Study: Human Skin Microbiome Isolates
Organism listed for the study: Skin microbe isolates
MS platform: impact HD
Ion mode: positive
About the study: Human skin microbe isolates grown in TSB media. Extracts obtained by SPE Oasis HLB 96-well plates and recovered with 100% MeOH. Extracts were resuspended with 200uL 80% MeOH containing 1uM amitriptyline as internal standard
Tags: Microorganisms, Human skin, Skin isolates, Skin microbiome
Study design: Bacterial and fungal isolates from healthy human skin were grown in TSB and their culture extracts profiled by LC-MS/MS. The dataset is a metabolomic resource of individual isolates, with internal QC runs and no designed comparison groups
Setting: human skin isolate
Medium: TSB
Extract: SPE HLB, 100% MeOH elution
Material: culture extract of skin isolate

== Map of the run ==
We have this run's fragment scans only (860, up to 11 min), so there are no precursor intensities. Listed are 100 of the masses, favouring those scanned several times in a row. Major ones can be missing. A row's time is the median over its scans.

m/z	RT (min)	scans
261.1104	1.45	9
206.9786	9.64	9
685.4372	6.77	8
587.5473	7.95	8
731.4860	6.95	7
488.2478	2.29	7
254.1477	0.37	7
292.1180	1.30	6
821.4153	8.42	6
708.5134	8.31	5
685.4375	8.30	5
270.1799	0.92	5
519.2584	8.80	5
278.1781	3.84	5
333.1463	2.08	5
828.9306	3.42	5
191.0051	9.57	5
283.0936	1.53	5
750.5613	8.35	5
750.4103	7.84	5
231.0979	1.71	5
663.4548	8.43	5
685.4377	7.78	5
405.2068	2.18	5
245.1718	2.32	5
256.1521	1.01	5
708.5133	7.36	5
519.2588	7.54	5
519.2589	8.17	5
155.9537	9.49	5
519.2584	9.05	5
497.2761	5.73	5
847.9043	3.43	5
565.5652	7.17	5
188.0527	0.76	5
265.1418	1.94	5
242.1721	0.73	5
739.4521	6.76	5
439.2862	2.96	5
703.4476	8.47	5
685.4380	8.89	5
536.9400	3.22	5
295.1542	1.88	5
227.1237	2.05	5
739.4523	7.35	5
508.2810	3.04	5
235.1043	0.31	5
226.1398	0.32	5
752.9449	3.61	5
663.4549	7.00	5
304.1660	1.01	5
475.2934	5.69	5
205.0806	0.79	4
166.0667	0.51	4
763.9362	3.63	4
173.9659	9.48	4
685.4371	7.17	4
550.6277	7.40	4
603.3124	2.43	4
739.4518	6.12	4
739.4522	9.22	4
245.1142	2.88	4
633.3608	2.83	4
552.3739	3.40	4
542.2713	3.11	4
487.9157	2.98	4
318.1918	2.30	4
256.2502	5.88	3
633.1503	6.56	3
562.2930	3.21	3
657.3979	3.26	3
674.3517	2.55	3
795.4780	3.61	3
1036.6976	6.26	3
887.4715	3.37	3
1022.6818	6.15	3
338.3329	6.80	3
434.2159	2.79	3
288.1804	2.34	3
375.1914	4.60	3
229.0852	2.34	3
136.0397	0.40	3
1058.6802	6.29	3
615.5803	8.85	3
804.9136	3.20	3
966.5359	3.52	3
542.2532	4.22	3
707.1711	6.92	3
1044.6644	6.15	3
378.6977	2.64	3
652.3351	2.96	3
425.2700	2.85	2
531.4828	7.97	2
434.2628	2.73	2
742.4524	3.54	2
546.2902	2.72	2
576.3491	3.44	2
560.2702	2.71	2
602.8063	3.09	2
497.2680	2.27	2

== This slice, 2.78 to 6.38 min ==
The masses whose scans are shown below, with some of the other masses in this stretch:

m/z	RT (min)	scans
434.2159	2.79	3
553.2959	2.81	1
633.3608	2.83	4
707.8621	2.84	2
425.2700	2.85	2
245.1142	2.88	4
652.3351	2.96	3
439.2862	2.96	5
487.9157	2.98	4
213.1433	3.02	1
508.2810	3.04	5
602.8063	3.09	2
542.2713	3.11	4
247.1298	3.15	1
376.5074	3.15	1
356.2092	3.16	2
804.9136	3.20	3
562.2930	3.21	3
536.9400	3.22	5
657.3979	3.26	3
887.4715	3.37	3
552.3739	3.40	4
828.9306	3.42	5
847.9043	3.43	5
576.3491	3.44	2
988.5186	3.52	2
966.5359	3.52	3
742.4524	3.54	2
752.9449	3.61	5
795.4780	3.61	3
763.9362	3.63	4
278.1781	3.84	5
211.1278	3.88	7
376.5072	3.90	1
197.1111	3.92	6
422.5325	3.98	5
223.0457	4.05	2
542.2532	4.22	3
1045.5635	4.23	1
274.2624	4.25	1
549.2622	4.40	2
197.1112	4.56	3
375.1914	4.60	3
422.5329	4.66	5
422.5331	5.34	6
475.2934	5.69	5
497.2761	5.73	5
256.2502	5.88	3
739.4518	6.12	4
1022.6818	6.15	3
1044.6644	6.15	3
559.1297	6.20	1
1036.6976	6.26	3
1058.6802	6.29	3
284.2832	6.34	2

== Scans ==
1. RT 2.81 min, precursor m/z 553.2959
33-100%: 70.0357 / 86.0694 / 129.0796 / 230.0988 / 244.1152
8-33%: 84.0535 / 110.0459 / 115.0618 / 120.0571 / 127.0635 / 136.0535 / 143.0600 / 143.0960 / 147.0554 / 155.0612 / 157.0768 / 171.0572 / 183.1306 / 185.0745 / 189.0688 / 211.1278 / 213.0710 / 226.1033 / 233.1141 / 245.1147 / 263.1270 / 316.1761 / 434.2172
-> Low-mass fragments fit 143.0600 C9H7N2+.

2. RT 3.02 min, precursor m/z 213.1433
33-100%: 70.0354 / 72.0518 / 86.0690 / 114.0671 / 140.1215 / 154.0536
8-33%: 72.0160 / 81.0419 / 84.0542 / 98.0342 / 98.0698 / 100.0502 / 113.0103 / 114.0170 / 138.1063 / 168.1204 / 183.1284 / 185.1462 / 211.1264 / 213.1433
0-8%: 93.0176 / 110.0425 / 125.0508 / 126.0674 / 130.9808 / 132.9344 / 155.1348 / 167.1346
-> Precursor loses CH3NO to 168.1204.

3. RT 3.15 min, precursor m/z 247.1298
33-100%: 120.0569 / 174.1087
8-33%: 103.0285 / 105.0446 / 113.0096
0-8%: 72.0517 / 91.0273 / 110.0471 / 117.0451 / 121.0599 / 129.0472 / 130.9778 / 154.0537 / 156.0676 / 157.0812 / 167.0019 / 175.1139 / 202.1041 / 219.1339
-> Unassigned.

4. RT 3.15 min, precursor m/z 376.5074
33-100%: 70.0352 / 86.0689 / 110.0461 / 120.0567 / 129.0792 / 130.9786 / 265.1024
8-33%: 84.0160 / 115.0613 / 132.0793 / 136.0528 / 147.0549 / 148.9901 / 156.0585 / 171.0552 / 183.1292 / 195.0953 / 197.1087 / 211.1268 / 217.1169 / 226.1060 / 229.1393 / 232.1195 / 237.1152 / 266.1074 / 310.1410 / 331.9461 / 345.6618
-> Reads as inorganic or metal-containing ion. This scan alone may not settle the call. Estimated probability 0.78.

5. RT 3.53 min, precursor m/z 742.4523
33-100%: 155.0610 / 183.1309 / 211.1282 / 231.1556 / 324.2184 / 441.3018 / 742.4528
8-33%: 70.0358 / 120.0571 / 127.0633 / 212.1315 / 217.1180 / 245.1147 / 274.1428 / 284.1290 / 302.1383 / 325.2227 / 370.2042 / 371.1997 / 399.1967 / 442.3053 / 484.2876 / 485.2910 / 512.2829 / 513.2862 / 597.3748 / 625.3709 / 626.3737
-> Best ion formula, uncertain: C38H60N7O8+. The call may need more than this one scan. Estimated probability 0.52.
Annotated peaks:
- 742.4528 C38H60N7O8+ (precursor)
- 625.3709 C33H49N6O6+
- 597.3748 C32H49N6O5+
- 512.2829 C22H38N7O7+
- 484.2876 C21H38N7O6+
- 399.1967 C27H27O3+
- 371.1997 C26H27O2+
- 370.2042 C11H28N7O7+
- 324.2184 C19H26N5+
- 302.1383 C17H20NO4+
- 284.1290 C17H18NO3+
- 245.1147 C11H13N6O+
- 231.1556 C8H19N6O2+
- 217.1180 C9H17N2O4+
- 211.1282 C7H19N2O5+
- 155.0610 C10H7N2+
- 120.0571 C8H8O+•
Possible structures for C38H59N7O8 [M+H]+ (probability):
- 11% CCC(C)C(NC(=O)C(NC(=O)C1CCCN1C(=O)C(Cc1ccccc1)NC(=O)C1CCCN1C(=O)CN)C(C)CC)C(=O)NC(C(=O)O)C(C)C
- 6% CCC(C)C(NC(=O)C1CCCN1C(=O)C(Cc1ccccc1)NC(=O)C1CCCN1C(=O)CN)C(=O)NC(CC(C)C)C(=O)NC(C(=O)O)C(C)C
- 83% none of these

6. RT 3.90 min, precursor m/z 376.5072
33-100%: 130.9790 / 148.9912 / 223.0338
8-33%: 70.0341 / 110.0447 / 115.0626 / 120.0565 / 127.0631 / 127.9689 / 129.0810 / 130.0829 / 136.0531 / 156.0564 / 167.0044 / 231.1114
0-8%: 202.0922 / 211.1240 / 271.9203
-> Reads as inorganic or metal-containing ion. This scan alone may not settle the call. Estimated probability 0.78.

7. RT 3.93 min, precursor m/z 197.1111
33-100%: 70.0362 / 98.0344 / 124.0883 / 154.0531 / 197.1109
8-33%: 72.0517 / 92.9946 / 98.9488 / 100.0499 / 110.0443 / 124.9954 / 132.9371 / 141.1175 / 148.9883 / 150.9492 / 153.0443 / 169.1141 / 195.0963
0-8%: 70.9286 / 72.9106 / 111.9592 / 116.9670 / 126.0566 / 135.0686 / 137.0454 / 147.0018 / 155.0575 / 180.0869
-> No confident match or formula.

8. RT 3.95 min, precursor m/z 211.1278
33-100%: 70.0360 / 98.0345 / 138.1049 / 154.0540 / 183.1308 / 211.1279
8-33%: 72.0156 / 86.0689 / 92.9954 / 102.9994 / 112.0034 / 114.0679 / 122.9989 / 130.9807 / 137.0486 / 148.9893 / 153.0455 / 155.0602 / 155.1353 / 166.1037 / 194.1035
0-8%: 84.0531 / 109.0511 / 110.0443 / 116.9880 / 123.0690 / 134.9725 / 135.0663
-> No confident match or formula.

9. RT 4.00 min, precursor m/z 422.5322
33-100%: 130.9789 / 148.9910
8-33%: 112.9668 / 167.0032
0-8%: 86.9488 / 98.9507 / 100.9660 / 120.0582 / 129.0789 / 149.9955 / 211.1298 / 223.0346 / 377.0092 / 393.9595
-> Reads as inorganic or metal-containing ion. Estimated probability 0.80.

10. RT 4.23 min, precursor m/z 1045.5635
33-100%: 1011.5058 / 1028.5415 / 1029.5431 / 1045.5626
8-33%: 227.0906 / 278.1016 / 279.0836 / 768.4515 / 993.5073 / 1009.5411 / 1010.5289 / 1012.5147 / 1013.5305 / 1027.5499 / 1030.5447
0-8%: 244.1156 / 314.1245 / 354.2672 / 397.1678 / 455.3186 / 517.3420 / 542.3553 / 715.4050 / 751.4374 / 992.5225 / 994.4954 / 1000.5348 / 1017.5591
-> Precursor loses H2O to 1027.5499, 2 H2O to 1009.5411.

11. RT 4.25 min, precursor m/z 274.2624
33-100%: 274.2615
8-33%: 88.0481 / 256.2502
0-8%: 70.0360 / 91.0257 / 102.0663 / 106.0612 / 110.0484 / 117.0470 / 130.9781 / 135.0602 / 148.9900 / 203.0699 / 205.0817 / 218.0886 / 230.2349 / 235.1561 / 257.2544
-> Precursor loses H2O to 256.2502.

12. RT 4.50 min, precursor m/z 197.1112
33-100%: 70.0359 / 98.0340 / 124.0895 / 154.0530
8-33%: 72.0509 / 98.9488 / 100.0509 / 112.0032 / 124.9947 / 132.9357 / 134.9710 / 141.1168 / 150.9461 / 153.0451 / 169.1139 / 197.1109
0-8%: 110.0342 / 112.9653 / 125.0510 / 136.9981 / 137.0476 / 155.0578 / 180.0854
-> Low-mass fragments fit 100.0509 C3H6N3O+.

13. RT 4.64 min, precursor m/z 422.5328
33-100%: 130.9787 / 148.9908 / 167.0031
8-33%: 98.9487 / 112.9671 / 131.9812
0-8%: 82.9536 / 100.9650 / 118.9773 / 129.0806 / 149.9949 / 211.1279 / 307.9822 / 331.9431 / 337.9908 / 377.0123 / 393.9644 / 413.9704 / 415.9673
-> Reads as inorganic or metal-containing ion. Estimated probability 0.80.

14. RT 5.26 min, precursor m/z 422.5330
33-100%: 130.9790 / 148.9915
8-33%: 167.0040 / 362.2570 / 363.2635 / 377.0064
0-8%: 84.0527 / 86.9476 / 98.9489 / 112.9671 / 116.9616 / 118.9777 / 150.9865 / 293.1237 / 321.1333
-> Reads as inorganic or metal-containing ion. Estimated probability 0.80.

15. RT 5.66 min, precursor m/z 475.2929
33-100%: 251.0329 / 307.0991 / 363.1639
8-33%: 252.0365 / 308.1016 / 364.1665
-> Best ion formula, uncertain: C26H35N8O+. Another ion of the same compound would help confirm this. Much of the strong signal is not assigned to this ion.

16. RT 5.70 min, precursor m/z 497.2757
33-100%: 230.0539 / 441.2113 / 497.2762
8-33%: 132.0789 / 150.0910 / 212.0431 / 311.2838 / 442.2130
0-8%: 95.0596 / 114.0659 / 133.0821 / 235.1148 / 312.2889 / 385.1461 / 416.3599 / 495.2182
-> Best ion formula, uncertain: C26H34N8NaO+. This scan alone may not settle the call. Estimated probability 0.78.
Annotated peaks:
- 497.2762 C26H34N8NaO+ (precursor)
- 441.2113 C22H26N8NaO+ loss of C4H8
- 150.0910 C9H12NO+
- 132.0789 C7H11NNa+
- 114.0659 C4H8N3O+
- 95.0596 C5H7N2+

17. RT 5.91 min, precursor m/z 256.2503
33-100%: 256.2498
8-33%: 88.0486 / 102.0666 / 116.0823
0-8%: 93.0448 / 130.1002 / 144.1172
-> No annotation.

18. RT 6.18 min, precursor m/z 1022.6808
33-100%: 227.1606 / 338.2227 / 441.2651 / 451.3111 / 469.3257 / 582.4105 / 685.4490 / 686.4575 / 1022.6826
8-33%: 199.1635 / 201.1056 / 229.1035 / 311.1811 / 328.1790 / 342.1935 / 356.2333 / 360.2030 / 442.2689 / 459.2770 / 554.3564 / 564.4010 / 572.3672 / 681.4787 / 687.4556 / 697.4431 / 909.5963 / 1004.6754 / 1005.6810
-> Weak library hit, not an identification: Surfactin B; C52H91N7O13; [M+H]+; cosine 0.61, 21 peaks. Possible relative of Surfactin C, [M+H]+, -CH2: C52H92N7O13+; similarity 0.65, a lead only.

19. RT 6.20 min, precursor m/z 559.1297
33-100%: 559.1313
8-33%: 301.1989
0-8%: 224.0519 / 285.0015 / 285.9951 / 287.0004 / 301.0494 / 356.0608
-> Best ion formula, uncertain: C26H25ClN6NaO3S+. This scan alone may not settle the call. Estimated probability 0.69.
Possible structures for C26H25ClN6O3S [M+Na]+ (probability):
- 8% N#CCCN(C1CCCC1)S(=O)(=O)c1ccc(Nc2ncc3c(n2)-c2ccc(Cl)cc2NC(=O)C3)cc1
- 3% [C-]#[N+]CCN(C1CCCC1)S(=O)(=O)c1ccc(Nc2ncc3c(n2)-c2ccc(Cl)cc2NC(=O)C3)cc1
- 89% none of these

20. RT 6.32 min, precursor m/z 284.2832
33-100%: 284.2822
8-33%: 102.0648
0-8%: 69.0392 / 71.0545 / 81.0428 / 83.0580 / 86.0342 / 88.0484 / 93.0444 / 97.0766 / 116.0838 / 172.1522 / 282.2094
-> Low-mass fragments fit 97.0766 C5H9N2+.

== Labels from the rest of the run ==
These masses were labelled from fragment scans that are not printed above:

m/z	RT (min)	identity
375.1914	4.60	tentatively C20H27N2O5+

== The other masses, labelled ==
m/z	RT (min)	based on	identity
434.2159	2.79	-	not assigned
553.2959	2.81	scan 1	not assigned
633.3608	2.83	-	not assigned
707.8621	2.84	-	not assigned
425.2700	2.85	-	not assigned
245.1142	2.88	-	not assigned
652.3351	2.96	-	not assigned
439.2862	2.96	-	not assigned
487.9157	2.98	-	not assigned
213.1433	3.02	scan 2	not assigned
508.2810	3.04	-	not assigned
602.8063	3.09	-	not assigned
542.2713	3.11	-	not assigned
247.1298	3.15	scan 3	not assigned
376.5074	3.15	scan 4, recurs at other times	probably an inorganic or metal-containing ion (perhaps background, or a peak's tail)
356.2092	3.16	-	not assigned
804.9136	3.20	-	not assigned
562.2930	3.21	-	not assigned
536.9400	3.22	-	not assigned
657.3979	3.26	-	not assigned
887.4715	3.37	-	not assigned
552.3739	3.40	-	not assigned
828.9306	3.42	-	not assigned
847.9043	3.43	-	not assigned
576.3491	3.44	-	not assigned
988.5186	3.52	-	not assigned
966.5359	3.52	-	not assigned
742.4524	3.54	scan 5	tentatively C38H60N7O8+
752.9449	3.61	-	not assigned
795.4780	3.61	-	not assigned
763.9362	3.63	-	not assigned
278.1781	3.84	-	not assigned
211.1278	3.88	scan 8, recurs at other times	not assigned (perhaps background, or a peak's tail)
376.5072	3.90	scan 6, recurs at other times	probably an inorganic or metal-containing ion (perhaps background, or a peak's tail)
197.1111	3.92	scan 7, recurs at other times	not assigned (perhaps background, or a peak's tail)
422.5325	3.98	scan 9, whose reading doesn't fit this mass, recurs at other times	not assigned (perhaps background, or a peak's tail)
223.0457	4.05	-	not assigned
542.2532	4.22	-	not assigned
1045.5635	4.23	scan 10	not assigned
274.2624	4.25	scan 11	not assigned
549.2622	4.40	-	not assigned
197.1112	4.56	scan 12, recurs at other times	not assigned (perhaps background, or a peak's tail)
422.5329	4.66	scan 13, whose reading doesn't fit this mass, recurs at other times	not assigned (perhaps background, or a peak's tail)
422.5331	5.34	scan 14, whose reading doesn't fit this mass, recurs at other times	not assigned (perhaps background, or a peak's tail)
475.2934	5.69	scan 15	tentatively C26H35N8O+ (the spectrum may be mixed)
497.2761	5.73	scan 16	tentatively C26H34N8NaO+
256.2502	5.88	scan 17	not assigned
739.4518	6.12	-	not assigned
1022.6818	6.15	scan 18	not assigned
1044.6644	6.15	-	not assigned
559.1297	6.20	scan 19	tentatively C26H25ClN6NaO3S+
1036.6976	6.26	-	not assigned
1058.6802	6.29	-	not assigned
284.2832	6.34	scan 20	not assigned